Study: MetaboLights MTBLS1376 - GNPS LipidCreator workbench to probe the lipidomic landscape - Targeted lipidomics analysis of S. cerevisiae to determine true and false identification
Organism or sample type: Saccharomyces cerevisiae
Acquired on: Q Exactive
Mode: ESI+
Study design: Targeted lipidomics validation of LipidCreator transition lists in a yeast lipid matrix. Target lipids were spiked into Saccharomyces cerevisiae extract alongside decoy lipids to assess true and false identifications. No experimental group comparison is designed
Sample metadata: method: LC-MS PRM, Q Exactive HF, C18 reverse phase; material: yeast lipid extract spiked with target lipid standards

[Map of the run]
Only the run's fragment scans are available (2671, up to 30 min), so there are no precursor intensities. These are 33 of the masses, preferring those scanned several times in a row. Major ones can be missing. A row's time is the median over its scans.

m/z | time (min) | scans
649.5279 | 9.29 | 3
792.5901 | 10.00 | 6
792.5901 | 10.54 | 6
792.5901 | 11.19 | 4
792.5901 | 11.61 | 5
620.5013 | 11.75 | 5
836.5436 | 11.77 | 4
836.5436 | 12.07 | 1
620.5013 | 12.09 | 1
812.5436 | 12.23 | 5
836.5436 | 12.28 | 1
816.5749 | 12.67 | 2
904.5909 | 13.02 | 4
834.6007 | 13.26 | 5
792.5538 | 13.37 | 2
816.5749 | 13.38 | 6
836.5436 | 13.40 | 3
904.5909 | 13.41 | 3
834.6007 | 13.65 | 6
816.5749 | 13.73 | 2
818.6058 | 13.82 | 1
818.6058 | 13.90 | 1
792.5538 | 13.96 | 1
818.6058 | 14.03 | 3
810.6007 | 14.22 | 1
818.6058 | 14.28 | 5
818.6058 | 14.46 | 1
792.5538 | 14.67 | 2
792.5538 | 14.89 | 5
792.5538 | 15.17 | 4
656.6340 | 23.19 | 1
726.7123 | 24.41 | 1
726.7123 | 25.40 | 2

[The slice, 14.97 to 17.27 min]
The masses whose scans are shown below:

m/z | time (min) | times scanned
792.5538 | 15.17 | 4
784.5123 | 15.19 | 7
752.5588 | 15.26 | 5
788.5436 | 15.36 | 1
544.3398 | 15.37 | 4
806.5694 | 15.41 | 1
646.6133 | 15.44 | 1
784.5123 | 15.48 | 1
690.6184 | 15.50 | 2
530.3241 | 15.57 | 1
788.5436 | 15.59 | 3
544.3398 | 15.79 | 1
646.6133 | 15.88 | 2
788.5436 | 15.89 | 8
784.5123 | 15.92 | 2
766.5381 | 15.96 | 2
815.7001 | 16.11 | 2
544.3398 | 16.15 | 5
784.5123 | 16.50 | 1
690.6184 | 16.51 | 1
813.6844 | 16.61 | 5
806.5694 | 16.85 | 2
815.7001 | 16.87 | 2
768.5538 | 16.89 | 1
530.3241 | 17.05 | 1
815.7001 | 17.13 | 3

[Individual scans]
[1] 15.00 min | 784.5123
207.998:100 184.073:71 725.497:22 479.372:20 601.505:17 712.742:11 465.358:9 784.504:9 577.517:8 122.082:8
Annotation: A weak lead: PS 36:4, C42H74NO10P, [M+H]+.
Peaks: 122.082 C4H12NO3+ | 184.073 C5H15NO4P+ | 465.358 C28H49O5+ | 479.372 C29H51O5+ | 601.505 C35H69O7+ | 784.504 C42H75NO10P+ (precursor)

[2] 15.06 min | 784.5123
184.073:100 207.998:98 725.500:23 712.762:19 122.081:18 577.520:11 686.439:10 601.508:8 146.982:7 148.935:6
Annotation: Likely the lipid PS 36:4 (C42H74NO10P, [M+H]+).
Peaks: 122.081 C4H12NO3+ | 184.073 C5H15NO4P+ | 577.520 C37H69O4+ | 686.439 C36H65NO9P+ | 725.500 C40H72NO8P+•

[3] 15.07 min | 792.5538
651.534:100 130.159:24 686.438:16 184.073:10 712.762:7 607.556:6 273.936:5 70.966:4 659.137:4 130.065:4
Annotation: Ion formula C45H79NO8P+; adduct and structure open. Likely class: Glycerophospholipids. This scan alone may not settle the call.
Peaks: 130.065 C9H8N+ | 130.159 C8H20N+ | 184.073 C5H15NO4P+ | 651.534 C43H71O4+

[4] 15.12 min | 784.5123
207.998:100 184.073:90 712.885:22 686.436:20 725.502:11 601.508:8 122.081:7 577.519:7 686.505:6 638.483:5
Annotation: Likely the lipid PS 36:4 (C42H74NO10P, [M+H]+).
Peaks: 122.081 C4H12NO3+ | 184.073 C5H15NO4P+ | 577.519 C37H69O4+ | 725.502 C40H72NO8P+•

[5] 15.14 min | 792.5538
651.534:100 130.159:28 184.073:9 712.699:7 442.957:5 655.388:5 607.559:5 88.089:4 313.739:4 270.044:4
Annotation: Ion formula C45H79NO8P+; adduct and structure open.

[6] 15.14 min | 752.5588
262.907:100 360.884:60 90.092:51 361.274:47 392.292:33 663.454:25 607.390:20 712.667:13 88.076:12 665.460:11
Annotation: Best ion formula, uncertain: C43H79NO7P+. Some main peaks are unassigned, so the spectrum may be mixed.

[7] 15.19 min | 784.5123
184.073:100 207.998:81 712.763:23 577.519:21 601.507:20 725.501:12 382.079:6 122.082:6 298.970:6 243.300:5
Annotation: Likely the lipid PS 36:4 (C42H74NO10P, [M+H]+).
Peaks: 122.082 C4H12NO3+ | 184.073 C5H15NO4P+ | 577.519 C37H69O4+ | 601.507 C38H67NO4+• | 725.501 C40H72NO8P+•

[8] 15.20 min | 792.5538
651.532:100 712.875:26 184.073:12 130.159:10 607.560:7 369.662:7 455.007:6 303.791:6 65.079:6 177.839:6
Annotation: Ion formula C45H79NO8P+; adduct and structure open.

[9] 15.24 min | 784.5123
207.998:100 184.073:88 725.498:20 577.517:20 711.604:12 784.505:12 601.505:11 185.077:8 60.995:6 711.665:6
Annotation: Likely the lipid PS 36:4 (C42H74NO10P, [M+H]+).
Peaks: 184.073 C5H15NO4P+ | 601.505 C35H69O7+ | 725.498 C40H72NO8P+• | 784.505 C42H75NO10P+ (precursor)

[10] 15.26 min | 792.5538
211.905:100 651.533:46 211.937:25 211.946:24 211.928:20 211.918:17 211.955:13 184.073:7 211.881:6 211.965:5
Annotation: Best ion formula, uncertain: C45H79NO8P+. Some main peaks are unassigned, so the spectrum may be mixed.

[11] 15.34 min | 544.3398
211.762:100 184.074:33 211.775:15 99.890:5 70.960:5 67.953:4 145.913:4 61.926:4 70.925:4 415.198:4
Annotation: Best ion formula, uncertain: C28H51NO7P+. This scan alone may not settle the call. Some main peaks are unassigned, so the spectrum may be mixed.

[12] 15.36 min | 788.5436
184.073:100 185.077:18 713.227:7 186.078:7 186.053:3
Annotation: Likely the lipid PS 36:2 (C42H78NO10P, [M+H]+).
Peaks: 184.073 C5H15NO4P+

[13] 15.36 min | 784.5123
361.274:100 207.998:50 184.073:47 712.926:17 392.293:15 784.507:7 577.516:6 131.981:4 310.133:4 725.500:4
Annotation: Likely formula C42H74NO10P ([M+H]+, ion C42H75NO10P+). Likely class: Glycerophospholipids.
Peaks: 184.073 C5H15NO4P+ | 361.274 C23H37O3+ | 392.293 C20H43NO4P+ | 784.507 C42H75NO10P+ (precursor)

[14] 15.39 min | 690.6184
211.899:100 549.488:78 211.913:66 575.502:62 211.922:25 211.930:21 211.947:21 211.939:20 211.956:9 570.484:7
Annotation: Likely inorganic or metal-containing ion.

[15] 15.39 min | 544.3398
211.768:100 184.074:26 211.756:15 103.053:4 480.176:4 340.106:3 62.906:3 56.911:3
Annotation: Best ion formula, uncertain: C28H51NO7P+. This scan alone may not settle the call. Some main peaks are unassigned, so the spectrum may be mixed.

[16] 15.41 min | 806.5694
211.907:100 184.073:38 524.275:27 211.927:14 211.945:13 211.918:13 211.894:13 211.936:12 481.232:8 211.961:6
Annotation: Best ion formula, uncertain: C46H81NO8P+. Some main peaks are unassigned, so the spectrum may be mixed.

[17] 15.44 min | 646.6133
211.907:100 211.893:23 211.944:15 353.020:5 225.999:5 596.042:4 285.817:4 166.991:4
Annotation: Likely inorganic or metal-containing ion.

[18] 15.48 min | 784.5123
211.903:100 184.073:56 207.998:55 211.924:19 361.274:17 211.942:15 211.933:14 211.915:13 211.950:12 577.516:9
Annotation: Best ion formula, uncertain: C42H75NO10P+. Some main peaks are unassigned, so the spectrum may be mixed.

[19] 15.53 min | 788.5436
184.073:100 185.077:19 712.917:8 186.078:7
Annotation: Likely formula C42H78NO10P ([M+H]+, ion C42H79NO10P+). This scan alone may not settle the call.
Peaks: 184.073 C5H15NO4P+

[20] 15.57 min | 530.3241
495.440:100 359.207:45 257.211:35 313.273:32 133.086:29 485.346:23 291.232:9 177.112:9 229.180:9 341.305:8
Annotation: Fragments with one fitting formula: 133.086 C6H13O3+. Often a marker: 133.086 (polyethylene glycol unit); isomers are possible. No confident formula. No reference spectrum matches.

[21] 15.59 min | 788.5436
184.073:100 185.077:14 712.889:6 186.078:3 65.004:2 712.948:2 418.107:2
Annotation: Likely formula C42H78NO10P ([M+H]+, ion C42H79NO10P+). This scan alone may not settle the call.
Peaks: 184.073 C5H15NO4P+

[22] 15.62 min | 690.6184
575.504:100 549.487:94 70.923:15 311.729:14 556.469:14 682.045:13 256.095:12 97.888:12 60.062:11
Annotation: Likely inorganic or metal-containing ion. This scan alone may not settle the call.

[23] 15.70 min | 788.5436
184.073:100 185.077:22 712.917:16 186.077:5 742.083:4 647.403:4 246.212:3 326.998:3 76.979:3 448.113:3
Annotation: Likely formula C42H78NO10P ([M+H]+, ion C42H79NO10P+). Likely class: Glycerophospholipids.
Peaks: 184.073 C5H15NO4P+

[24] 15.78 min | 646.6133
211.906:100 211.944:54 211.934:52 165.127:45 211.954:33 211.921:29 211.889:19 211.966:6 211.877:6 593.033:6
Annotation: Likely inorganic or metal-containing ion.

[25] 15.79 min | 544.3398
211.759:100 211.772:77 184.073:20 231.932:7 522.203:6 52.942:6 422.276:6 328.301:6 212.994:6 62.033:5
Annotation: Best ion formula, uncertain: C28H51NO7P+. Some main peaks are unassigned, so the spectrum may be mixed.

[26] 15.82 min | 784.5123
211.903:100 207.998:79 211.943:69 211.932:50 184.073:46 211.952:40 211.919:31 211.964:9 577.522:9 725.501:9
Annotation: Best ion formula, uncertain: C42H75NO10P+. Some main peaks are unassigned, so the spectrum may be mixed.

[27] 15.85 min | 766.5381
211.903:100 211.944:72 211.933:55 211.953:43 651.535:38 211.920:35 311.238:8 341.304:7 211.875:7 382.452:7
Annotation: Best ion formula, uncertain: C43H77NO8P+. This scan alone may not settle the call. Some main peaks are unassigned, so the spectrum may be mixed.

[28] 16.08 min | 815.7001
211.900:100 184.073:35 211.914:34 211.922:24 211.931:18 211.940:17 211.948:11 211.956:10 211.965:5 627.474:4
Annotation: Ion formula C47H96N2O6P+; adduct and structure open. Some main peaks are unassigned, so the spectrum may be mixed.

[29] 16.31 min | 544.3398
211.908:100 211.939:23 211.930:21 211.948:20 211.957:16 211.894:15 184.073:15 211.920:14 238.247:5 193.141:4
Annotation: Best ion formula, uncertain: C28H51NO7P+. This scan alone may not settle the call. Some main peaks are unassigned, so the spectrum may be mixed.

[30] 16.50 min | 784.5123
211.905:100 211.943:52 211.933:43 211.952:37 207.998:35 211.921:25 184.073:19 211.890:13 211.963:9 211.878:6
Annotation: Best ion formula, uncertain: C42H75NO10P+. Some main peaks are unassigned, so the spectrum may be mixed.

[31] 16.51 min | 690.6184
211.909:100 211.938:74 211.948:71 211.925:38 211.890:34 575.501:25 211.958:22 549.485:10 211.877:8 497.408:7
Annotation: Likely inorganic or metal-containing ion.

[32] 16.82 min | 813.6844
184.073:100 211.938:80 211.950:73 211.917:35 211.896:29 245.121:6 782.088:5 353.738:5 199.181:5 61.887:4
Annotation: SM 42:2;O2, C47H93N2O6P, [M+H]+; sphingomyelin by its class-specific fragments.
Peaks: 184.073 C5H15NO4P+ | 199.181 C11H23N2O+

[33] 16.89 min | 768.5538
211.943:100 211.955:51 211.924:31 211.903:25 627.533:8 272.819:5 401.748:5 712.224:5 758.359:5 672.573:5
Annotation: Best ion formula, uncertain: C43H79NO8P+. Some main peaks are unassigned, so the spectrum may be mixed.

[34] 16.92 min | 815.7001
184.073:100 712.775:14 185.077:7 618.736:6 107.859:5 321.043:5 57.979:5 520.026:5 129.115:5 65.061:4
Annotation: sphingomyelin; SM 42:1;O2; C47H95N2O6P; [M+H]+.
Peaks: 184.073 C5H15NO4P+

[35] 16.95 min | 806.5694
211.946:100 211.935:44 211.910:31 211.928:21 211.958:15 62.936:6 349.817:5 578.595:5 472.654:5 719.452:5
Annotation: Best ion formula, uncertain: C46H81NO8P+. This scan alone may not settle the call. Some main peaks are unassigned, so the spectrum may be mixed.

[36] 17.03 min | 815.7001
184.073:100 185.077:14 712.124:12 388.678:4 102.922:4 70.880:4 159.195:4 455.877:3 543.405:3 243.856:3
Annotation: SM 42:1;O2, C47H95N2O6P, [M+H]+; sphingomyelin by its class-specific fragments.
Peaks: 184.073 C5H15NO4P+

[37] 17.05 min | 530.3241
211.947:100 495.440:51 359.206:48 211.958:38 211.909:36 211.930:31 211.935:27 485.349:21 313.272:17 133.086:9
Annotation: Fragments with one fitting formula: 133.086 C6H13O3+. No confident formula. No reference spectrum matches.

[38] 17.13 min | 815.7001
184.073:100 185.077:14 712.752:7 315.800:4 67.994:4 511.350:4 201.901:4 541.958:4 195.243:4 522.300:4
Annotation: SM 42:1;O2, C47H95N2O6P, [M+H]+; sphingomyelin by its class-specific fragments.
Peaks: 184.073 C5H15NO4P+

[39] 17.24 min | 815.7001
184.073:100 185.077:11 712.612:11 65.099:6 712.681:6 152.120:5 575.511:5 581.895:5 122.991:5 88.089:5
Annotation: Lipid: SM 42:1;O2 (C47H95N2O6P, [M+H]+).
Peaks: 184.073 C5H15NO4P+

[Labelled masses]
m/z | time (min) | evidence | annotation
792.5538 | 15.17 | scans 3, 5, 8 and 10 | probably C45H79NO8P+
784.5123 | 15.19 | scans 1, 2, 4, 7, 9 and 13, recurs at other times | likely PS 36:4, C42H74NO10P [M+H]+ (perhaps background, or a peak's tail)
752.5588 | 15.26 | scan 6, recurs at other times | tentatively C43H79NO7P+ (the spectrum may be mixed) (perhaps background, or a peak's tail)
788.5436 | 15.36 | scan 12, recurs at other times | likely PS 36:2, C42H78NO10P [M+H]+ (perhaps background, or a peak's tail)
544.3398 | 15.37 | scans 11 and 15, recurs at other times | tentatively C28H51NO7P+ (the spectrum may be mixed) (perhaps background, or a peak's tail)
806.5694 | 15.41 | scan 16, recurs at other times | tentatively C46H81NO8P+ (the spectrum may be mixed) (perhaps background, or a peak's tail)
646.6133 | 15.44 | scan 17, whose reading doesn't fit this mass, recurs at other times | unlabelled (perhaps background, or a peak's tail)
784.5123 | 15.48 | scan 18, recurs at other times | tentatively C42H75NO10P+ (the spectrum may be mixed) (perhaps background, or a peak's tail)
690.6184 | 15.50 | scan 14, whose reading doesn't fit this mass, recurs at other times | unlabelled (perhaps background, or a peak's tail)
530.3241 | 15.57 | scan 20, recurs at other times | unlabelled (perhaps background, or a peak's tail)
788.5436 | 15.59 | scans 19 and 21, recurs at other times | probably C42H78NO10P [M+H]+ (perhaps background, or a peak's tail)
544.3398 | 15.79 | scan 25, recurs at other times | tentatively C28H51NO7P+ (the spectrum may be mixed) (perhaps background, or a peak's tail)
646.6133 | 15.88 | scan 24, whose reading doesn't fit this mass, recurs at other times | unlabelled (perhaps background, or a peak's tail)
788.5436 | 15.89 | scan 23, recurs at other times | probably C42H78NO10P [M+H]+ (perhaps background, or a peak's tail)
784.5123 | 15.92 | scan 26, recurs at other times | tentatively C42H75NO10P+ (the spectrum may be mixed) (perhaps background, or a peak's tail)
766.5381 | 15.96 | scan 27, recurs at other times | tentatively C43H77NO8P+ (the spectrum may be mixed) (perhaps background, or a peak's tail)
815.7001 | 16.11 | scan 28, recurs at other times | probably C47H96N2O6P+ (the spectrum may be mixed) (perhaps background, or a peak's tail)
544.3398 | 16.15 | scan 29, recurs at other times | tentatively C28H51NO7P+ (the spectrum may be mixed) (perhaps background, or a peak's tail)
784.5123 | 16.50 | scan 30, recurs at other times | tentatively C42H75NO10P+ (the spectrum may be mixed) (perhaps background, or a peak's tail)
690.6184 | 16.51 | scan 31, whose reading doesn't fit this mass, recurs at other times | unlabelled (perhaps background, or a peak's tail)
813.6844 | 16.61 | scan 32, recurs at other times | SM 42:2;O2, C47H93N2O6P [M+H]+ (perhaps background, or a peak's tail)
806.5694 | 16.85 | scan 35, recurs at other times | tentatively C46H81NO8P+ (the spectrum may be mixed) (perhaps background, or a peak's tail)
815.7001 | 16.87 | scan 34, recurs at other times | SM 42:1;O2, C47H95N2O6P [M+H]+ (perhaps background, or a peak's tail)
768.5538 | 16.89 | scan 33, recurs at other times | tentatively C43H79NO8P+ (the spectrum may be mixed) (perhaps background, or a peak's tail)
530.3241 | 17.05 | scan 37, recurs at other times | unlabelled (perhaps background, or a peak's tail)
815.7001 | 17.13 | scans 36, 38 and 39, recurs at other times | SM 42:1;O2, C47H95N2O6P [M+H]+ (perhaps background, or a peak's tail)